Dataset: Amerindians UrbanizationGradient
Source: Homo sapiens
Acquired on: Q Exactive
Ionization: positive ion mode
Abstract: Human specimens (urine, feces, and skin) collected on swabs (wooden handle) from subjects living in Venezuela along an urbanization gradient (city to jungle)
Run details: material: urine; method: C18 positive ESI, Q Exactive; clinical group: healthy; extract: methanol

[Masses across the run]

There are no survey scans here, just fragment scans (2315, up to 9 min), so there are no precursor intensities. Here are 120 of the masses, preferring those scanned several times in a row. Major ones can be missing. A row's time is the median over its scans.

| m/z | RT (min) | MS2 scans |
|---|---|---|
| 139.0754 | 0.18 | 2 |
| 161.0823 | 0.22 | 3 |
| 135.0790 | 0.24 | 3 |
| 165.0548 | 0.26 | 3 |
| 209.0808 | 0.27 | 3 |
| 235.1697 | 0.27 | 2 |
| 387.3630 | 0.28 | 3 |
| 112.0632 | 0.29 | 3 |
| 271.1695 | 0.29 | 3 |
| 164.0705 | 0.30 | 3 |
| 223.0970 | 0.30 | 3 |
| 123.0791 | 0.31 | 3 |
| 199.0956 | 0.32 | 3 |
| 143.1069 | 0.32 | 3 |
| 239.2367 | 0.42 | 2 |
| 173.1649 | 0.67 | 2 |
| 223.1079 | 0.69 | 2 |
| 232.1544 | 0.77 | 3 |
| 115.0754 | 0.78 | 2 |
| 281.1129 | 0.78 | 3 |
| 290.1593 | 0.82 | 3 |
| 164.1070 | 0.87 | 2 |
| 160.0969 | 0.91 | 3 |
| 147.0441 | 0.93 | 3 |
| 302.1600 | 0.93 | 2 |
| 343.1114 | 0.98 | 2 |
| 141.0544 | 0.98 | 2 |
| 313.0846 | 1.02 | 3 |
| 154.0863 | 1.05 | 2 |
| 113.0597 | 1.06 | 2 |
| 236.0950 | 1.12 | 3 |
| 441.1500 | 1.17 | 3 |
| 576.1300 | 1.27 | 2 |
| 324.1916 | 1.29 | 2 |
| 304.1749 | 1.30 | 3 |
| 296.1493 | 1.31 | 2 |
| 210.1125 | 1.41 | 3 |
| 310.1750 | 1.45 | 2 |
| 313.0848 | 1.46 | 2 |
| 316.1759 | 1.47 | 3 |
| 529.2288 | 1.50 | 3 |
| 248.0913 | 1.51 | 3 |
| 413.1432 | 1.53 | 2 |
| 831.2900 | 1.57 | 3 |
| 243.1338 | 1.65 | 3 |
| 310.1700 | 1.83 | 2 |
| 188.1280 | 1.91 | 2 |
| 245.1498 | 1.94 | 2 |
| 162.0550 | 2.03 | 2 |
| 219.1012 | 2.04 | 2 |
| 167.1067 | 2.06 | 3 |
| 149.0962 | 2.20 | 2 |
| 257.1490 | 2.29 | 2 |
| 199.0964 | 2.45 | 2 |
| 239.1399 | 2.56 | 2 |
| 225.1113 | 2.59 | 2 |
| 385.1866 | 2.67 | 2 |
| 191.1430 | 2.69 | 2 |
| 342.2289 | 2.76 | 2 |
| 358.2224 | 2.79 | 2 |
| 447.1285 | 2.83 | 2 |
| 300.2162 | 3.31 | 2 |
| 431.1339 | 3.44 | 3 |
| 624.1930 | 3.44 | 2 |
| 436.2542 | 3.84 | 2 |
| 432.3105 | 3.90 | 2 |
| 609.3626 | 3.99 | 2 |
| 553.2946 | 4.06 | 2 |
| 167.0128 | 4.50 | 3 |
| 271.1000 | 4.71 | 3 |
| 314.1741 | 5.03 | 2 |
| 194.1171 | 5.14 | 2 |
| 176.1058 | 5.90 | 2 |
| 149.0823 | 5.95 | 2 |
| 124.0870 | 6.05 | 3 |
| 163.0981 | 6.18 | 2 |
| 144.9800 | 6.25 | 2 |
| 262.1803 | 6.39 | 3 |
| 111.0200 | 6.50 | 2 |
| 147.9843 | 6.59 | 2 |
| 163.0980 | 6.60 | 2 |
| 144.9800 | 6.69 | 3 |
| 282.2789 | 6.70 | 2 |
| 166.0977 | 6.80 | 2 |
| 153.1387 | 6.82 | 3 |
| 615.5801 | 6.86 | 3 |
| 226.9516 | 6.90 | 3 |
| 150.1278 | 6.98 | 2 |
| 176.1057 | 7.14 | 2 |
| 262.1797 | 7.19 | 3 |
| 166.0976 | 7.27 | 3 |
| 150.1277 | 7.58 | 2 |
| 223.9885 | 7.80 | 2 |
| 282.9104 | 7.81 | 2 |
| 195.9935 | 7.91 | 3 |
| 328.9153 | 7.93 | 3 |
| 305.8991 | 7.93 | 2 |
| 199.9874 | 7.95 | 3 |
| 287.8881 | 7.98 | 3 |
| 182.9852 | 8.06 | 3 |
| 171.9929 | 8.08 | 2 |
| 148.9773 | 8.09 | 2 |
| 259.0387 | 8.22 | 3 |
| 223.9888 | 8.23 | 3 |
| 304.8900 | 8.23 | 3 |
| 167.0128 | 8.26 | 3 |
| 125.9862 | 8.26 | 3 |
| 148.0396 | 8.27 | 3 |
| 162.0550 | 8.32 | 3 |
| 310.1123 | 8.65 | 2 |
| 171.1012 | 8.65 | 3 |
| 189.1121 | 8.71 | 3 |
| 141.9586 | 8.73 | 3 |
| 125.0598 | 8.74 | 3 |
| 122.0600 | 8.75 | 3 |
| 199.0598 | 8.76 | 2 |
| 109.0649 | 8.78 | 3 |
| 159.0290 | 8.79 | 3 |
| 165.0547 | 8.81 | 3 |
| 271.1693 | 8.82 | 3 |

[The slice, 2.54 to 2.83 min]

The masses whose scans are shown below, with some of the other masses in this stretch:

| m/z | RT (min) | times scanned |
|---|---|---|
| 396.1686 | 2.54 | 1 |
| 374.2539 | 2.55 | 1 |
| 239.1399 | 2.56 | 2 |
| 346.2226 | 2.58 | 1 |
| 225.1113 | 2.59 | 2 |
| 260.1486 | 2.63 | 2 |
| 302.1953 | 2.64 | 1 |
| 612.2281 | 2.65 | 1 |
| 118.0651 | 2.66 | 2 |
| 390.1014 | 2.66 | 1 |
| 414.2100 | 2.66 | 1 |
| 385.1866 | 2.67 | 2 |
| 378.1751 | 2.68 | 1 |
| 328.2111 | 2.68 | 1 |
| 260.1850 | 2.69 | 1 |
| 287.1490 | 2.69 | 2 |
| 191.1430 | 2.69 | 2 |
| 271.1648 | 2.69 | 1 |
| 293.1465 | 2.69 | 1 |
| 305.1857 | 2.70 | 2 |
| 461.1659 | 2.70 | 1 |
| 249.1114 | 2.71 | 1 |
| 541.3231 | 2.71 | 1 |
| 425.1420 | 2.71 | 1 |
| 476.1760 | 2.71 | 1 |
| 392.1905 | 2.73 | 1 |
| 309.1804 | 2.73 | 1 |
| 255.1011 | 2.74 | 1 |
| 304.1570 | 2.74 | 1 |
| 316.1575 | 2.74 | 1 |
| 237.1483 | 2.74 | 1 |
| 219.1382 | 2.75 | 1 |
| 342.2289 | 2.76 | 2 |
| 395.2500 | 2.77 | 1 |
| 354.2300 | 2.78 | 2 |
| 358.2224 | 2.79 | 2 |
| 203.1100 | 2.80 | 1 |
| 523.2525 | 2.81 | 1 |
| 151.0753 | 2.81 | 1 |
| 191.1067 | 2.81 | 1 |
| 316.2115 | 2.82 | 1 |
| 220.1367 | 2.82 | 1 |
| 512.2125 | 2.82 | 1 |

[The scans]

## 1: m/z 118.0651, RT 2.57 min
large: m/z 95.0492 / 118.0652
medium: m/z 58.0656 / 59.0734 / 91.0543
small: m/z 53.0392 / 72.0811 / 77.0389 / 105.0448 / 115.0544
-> Composition C8H8N+; not identified further.

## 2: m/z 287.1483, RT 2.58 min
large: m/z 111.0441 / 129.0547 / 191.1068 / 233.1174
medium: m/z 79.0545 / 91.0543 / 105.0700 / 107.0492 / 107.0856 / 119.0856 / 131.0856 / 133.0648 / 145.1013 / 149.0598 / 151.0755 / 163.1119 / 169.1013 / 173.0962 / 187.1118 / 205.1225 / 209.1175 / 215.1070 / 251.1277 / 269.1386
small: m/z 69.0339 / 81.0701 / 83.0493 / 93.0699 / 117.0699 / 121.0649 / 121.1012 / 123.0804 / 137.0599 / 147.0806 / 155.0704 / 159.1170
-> Composition C14H23O6+; not identified further.
Peaks: 269.1386 C14H21O5+; 251.1277 C14H19O4+; 233.1174 C14H17O3+; 215.1070 C14H15O2+; 209.1175 C12H17O3+; 205.1225 C13H17O2+; 191.1068 C12H15O2+; 187.1118 C13H15O+; 173.0962 C12H13O+; 169.1013 C13H13+; 163.1119 C11H15O+; 159.1170 C12H15+; 155.0704 C8H11O3+; 151.0755 C9H11O2+; 149.0598 C9H9O2+; 147.0806 C10H11O+; 145.1013 C11H13+; 137.0599 C8H9O2+; 133.0648 C9H9O+; 131.0856 C10H11+; 129.0547 C6H9O3+; 123.0804 C8H11O+; 121.1012 C9H13+; 121.0649 C8H9O+; 119.0856 C9H11+; 117.0699 C9H9+; 111.0441 C6H7O2+; 107.0856 C8H11+; 107.0492 C7H7O+; 105.0700 C8H9+; 93.0699 C7H9+; 91.0543 C7H7+; 83.0493 C5H7O+; 81.0701 C6H9+; 79.0545 C6H7+; 69.0339 C4H5O+

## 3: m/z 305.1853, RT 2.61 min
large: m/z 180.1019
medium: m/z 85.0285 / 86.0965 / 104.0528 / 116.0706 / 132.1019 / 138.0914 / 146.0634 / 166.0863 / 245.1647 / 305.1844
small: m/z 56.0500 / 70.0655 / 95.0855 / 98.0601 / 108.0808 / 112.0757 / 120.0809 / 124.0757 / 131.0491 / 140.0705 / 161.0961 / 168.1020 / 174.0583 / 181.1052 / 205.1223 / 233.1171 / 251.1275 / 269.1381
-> Composition C17H25N2O3+; not identified further. This scan alone may not settle the call.
Peaks: 305.1844 C17H25N2O3+ precursor; 245.1647 C15H21N2O+; 233.1171 C14H17O3+; 180.1019 C10H14NO2+; 168.1020 C9H14NO2+; 166.0863 C9H12NO2+; 140.0705 C7H10NO2+; 138.0914 C8H12NO+; 132.1019 C6H14NO2+; 124.0757 C7H10NO+; 120.0809 C8H10N+; 116.0706 C5H10NO2+; 112.0757 C6H10NO+; 108.0808 C7H10N+; 98.0601 C5H8NO+; 95.0855 C7H11+; 86.0965 C5H12N+; 85.0285 C4H5O2+; 70.0655 C4H8N+

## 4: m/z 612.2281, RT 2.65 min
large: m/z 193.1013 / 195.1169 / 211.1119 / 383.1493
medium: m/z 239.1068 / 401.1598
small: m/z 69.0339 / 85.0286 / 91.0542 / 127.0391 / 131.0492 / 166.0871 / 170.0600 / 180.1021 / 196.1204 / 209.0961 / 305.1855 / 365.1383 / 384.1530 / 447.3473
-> Tentative composition C28H38NO14+.
Peaks: 401.1598 C22H25O7+; 383.1493 C22H23O6+; 239.1068 C16H15O2+; 211.1119 C15H15O+; 195.1169 C15H15+; 193.1013 C15H13+; 180.1021 C10H14NO2+; 131.0492 C9H7O+; 91.0542 C7H7+

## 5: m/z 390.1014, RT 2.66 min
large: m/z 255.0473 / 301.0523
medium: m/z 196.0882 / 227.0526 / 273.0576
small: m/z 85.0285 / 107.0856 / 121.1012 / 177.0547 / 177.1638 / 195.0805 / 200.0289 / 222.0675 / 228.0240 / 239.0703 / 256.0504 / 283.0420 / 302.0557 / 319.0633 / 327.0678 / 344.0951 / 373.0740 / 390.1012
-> Tentative composition C19H20NO6S+. This scan alone may not settle the call.
Peaks: 390.1012 C19H20NO6S+ precursor; 373.0740 C19H17O6S+; 319.0633 C16H15O5S+; 301.0523 C16H13O4S+; 283.0420 C16H11O3S+; 273.0576 C15H13O3S+; 255.0473 C15H11O2S+; 239.0703 C15H11O3+; 227.0526 C14H11OS+; 196.0882 C14H12O+•; 195.0805 C14H11O+; 177.0547 C10H9O3+; 85.0285 C4H5O2+

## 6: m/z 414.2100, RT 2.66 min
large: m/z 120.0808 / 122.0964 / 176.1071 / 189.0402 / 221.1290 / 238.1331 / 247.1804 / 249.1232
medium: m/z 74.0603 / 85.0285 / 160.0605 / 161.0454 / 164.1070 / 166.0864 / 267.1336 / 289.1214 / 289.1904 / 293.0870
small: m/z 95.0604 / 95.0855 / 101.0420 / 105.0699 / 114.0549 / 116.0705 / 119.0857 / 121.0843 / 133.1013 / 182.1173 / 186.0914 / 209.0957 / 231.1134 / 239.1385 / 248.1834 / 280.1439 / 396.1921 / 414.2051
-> Tentative composition C18H33NNaO8+. This ion alone may not settle the call.
Peaks: 414.2051 C18H33NNaO8+ precursor; 189.0402 C7H9O6+; 186.0914 C12H12NO+; 182.1173 C10H16NO2+; 176.1071 C11H14NO+; 166.0864 C9H12NO2+; 164.1070 C10H14NO+; 161.0454 C6H9O5+; 160.0605 C6H10NO4+; 133.1013 C10H13+; 122.0964 C8H12N+; 120.0808 C8H10N+; 116.0705 C5H10NO2+; 105.0699 C8H9+; 85.0285 C4H5O2+; 74.0603 C3H8NO+

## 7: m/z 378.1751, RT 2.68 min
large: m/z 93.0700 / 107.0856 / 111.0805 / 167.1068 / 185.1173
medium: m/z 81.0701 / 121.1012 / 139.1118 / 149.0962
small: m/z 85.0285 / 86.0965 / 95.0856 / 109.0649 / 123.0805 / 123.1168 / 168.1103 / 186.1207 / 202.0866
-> Likely formula C16H24O9 ([M+NH4]+, ion C16H28NO9+).
Peaks: 185.1173 C10H17O3+; 167.1068 C10H15O2+; 149.0962 C10H13O+; 139.1118 C9H15O+; 123.1168 C9H15+; 123.0805 C8H11O+; 121.1012 C9H13+; 111.0805 C7H11O+; 109.0649 C7H9O+; 107.0856 C8H11+; 95.0856 C7H11+; 93.0700 C7H9+; 85.0285 C4H5O2+; 81.0701 C6H9+

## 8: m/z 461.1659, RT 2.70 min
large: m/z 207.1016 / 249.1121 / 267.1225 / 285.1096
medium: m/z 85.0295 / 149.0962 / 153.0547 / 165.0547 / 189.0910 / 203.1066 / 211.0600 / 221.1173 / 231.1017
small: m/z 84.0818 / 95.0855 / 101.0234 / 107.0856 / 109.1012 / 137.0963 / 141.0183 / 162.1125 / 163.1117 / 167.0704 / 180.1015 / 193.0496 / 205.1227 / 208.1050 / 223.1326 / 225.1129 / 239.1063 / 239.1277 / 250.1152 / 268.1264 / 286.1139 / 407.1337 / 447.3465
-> Likely formula C20H28O12 ([M+H]+, ion C20H29O12+).
Peaks: 267.1225 C14H19O5+; 249.1121 C14H17O4+; 239.1063 C16H15O2+; 231.1017 C14H15O3+; 225.1129 C12H17O4+; 223.1326 C13H19O3+; 221.1173 C13H17O3+; 211.0600 C10H11O5+; 207.1016 C12H15O3+; 205.1227 C13H17O2+; 203.1066 C13H15O2+; 193.0496 C10H9O4+; 189.0910 C12H13O2+; 167.0704 C9H11O3+; 165.0547 C9H9O3+; 163.1117 C11H15O+; 153.0547 C8H9O3+; 149.0962 C10H13O+; 141.0183 C6H5O4+; 107.0856 C8H11+; 101.0234 C4H5O3+

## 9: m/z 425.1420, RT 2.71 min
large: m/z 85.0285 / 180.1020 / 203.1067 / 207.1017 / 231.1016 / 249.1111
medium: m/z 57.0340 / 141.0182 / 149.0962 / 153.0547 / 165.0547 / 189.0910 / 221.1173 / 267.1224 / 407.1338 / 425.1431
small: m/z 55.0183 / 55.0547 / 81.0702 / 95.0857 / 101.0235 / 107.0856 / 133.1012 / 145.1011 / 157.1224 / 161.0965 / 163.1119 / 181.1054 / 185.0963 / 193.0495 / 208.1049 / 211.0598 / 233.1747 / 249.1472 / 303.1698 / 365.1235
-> Composition C20H25O10+; not identified further.
Peaks: 425.1431 C20H25O10+ precursor; 407.1338 C20H23O9+; 365.1235 C18H21O8+; 267.1224 C14H19O5+; 249.1111 C14H17O4+; 231.1016 C14H15O3+; 221.1173 C13H17O3+; 211.0598 C10H11O5+; 207.1017 C12H15O3+; 203.1067 C13H15O2+; 193.0495 C10H9O4+; 189.0910 C12H13O2+; 185.0963 C13H13O+; 165.0547 C9H9O3+; 163.1119 C11H15O+; 161.0965 C11H13O+; 157.1224 C9H17O2+; 153.0547 C8H9O3+; 149.0962 C10H13O+; 145.1011 C11H13+; 141.0182 C6H5O4+; 133.1012 C10H13+; 107.0856 C8H11+; 101.0235 C4H5O3+; 95.0857 C7H11+; 85.0285 C4H5O2+; 81.0702 C6H9+; 57.0340 C3H5O+; 55.0547 C4H7+; 55.0183 C3H3O+

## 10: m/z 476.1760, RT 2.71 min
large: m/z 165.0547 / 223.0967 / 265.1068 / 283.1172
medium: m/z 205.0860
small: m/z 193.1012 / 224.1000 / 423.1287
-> Likely formula C20H26O12 ([M+NH4]+, ion C20H30NO12+).
Peaks: 423.1287 C20H23O10+; 283.1172 C14H19O6+; 265.1068 C14H17O5+; 223.0967 C12H15O4+; 205.0860 C12H13O3+; 193.1012 C15H13+; 165.0547 C9H9O3+

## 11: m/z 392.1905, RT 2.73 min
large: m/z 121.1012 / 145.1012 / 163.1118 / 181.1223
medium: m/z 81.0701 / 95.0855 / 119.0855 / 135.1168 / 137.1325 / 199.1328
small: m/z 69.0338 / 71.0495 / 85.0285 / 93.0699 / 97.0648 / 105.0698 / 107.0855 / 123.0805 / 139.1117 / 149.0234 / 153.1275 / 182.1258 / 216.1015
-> Likely formula C17H26O9 ([M+NH4]+, ion C17H30NO9+).
Peaks: 199.1328 C11H19O3+; 181.1223 C11H17O2+; 163.1118 C11H15O+; 153.1275 C10H17O+; 149.0234 C8H5O3+; 145.1012 C11H13+; 139.1117 C9H15O+; 137.1325 C10H17+; 135.1168 C10H15+; 123.0805 C8H11O+; 121.1012 C9H13+; 119.0855 C9H11+; 107.0855 C8H11+; 105.0698 C8H9+; 97.0648 C6H9O+; 95.0855 C7H11+; 93.0699 C7H9+; 81.0701 C6H9+; 71.0495 C4H7O+

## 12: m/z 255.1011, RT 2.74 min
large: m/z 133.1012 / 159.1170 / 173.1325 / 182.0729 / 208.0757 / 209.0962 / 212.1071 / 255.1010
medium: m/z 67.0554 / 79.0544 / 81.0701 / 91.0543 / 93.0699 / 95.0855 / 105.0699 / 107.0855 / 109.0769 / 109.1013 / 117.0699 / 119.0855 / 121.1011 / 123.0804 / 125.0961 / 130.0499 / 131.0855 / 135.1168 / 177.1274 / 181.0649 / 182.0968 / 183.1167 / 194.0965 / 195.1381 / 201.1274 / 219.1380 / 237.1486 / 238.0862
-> Tentative composition C16H15O3+.

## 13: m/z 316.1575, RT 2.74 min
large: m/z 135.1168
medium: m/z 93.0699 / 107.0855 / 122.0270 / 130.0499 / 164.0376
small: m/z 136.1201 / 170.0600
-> Tentative composition C15H26NO4S+.
Peaks: 170.0600 C11H8NO+; 164.0376 C5H10NO3S+; 135.1168 C10H15+; 130.0499 C5H8NO3+; 122.0270 C3H8NO2S+; 107.0855 C8H11+; 93.0699 C7H9+

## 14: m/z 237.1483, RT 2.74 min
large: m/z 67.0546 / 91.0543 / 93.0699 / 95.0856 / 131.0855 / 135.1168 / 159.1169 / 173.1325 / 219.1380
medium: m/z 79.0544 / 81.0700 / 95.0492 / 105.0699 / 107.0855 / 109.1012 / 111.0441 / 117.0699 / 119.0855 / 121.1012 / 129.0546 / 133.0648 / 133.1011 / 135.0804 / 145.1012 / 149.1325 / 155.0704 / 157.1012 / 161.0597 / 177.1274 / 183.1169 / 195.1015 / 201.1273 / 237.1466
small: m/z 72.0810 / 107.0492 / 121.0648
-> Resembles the [M+H]+ spectrum of 8-[3-oxo-2-[(E)-pent-2-enyl]cyclopenten-1-yl]octanoic acid (CCC=CCC1=C(CCCCCCCC(=O)O)CCC1=O, m/z 293.2111); the precursor differs by -C4H8. Ion C14H21O3+, neutral C14H20O3. Treat the relationship as a lead only.
Peaks: 237.1466 C14H21O3+ precursor; 219.1380 C14H19O2+; 201.1273 C14H17O+; 183.1169 C14H15+; 177.1274 C12H17O+; 173.1325 C13H17+; 159.1169 C12H15+; 157.1012 C12H13+; 149.1325 C11H17+; 145.1012 C11H13+; 135.1168 C10H15+; 135.0804 C9H11O+; 133.1011 C10H13+; 133.0648 C9H9O+; 131.0855 C10H11+; 121.1012 C9H13+; 121.0648 C8H9O+; 119.0855 C9H11+; 117.0699 C9H9+; 109.1012 C8H13+; 107.0855 C8H11+; 107.0492 C7H7O+; 105.0699 C8H9+; 95.0856 C7H11+; 95.0492 C6H7O+; 93.0699 C7H9+; 91.0543 C7H7+; 81.0700 C6H9+; 79.0544 C6H7+

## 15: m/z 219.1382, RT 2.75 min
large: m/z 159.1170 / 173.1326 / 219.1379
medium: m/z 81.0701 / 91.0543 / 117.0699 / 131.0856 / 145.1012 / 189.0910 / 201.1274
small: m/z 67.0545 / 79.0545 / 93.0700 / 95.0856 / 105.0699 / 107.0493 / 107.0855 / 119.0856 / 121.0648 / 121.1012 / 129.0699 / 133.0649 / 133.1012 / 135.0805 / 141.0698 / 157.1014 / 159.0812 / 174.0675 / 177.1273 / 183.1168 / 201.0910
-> Comes out with scan 14, and the two masses fit one molecule, C14H20O3, as [M+H]+ there and [M+H-H2O]+ here. So this ion is probably C14H19O2+.
Peaks: 219.1379 C14H19O2+ precursor; 201.1274 C14H17O+; 189.0910 C12H13O2+; 183.1168 C14H15+; 177.1273 C12H17O+; 173.1326 C13H17+; 159.1170 C12H15+; 159.0812 C11H11O+; 157.1014 C12H13+; 145.1012 C11H13+; 135.0805 C9H11O+; 133.1012 C10H13+; 133.0649 C9H9O+; 131.0856 C10H11+; 121.1012 C9H13+; 119.0856 C9H11+; 117.0699 C9H9+; 107.0855 C8H11+; 105.0699 C8H9+; 95.0856 C7H11+; 93.0700 C7H9+; 91.0543 C7H7+; 81.0701 C6H9+; 79.0545 C6H7+

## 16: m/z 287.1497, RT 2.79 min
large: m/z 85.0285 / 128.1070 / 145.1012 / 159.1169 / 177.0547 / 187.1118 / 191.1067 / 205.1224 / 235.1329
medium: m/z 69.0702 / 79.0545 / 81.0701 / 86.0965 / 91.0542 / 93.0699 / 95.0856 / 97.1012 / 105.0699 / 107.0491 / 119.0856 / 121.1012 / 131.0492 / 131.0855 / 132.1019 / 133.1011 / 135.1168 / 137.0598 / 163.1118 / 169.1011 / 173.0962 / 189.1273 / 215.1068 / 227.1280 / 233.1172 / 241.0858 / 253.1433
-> Neutral losses: 3 H2O to 233.1172, C2H4O2 to 227.1280. Small ions: 163.1118 C11H15O+, 135.1168 C10H15+, 133.1011 C10H13+, 132.1019 C6H14NO2+, 128.1070 C7H14NO+, 121.1012 C9H13+, 119.0856 C9H11+, 107.0491 C7H7O+, 105.0699 C8H9+, 97.1012 C7H13+, 95.0856 C7H11+, 93.0699 C7H9+, 91.0542 C7H7+, 86.0965 C5H12N+, 85.0285 C4H5O2+, 81.0701 C6H9+, 79.0545 C6H7+, 69.0702 C5H9+.

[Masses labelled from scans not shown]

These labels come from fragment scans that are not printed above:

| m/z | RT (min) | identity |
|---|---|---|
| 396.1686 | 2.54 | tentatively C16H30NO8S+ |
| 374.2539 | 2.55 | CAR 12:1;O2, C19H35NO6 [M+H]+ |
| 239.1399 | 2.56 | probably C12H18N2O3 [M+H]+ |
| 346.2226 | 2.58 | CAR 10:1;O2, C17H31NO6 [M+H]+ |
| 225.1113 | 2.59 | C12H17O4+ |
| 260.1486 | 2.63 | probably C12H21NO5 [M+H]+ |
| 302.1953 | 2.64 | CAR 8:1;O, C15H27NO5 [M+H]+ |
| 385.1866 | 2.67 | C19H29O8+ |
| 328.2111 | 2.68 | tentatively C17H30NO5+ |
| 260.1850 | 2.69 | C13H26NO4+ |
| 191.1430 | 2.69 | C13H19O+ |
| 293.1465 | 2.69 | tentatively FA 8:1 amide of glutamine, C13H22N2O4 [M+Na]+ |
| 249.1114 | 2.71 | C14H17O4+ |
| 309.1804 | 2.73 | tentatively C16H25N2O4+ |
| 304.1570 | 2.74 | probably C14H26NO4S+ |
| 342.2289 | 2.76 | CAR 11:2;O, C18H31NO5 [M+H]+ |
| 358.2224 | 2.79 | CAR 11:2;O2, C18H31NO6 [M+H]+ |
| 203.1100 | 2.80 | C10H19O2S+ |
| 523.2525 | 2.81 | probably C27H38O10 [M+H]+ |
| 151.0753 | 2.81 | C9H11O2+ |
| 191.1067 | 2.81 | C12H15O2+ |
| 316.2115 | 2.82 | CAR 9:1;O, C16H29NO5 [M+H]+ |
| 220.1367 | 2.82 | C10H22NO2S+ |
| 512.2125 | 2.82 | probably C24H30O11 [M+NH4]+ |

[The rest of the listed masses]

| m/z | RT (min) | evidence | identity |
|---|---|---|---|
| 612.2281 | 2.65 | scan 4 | tentatively C28H38NO14+ |
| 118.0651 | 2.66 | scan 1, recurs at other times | probably C8H8N+ (perhaps background, or a peak's tail) |
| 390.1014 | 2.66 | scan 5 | tentatively C19H20NO6S+ |
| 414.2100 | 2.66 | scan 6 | tentatively C18H33NNaO8+ |
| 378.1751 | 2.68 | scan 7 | probably C16H24O9 [M+NH4]+ |
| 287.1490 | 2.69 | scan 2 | C14H23O6+ |
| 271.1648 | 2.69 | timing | probably [M+H]+ of the molecule that gives 293.1465 (tentatively FA 8:1 amide of glutamine) |
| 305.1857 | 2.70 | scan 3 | probably C17H25N2O3+ |
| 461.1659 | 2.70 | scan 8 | probably C20H28O12 [M+H]+ |
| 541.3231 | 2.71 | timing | probably [2M+H]+ of the molecule that gives 293.1465 (tentatively FA 8:1 amide of glutamine) |
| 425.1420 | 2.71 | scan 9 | C20H25O10+ |
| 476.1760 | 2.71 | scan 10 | probably C20H26O12 [M+NH4]+ |
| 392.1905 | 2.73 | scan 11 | probably C17H26O9 [M+NH4]+ |
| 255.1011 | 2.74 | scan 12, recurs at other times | tentatively C16H15O3+ (perhaps background, or a peak's tail) |
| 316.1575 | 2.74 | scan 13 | tentatively C15H26NO4S+ |
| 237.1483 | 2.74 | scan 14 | probably C14H20O3 [M+H]+ |
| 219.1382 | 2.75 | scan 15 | C14H19O2+ |
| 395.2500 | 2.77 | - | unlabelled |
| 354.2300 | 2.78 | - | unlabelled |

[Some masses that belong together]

- At 2.69 min, 3 masses probably come from one molecule, tentatively FA 8:1 amide of glutamine (C13H22N2O4): 293.1465 [M+Na]+, 271.1648 [M+H]+ and 541.3231 [2M+H]+.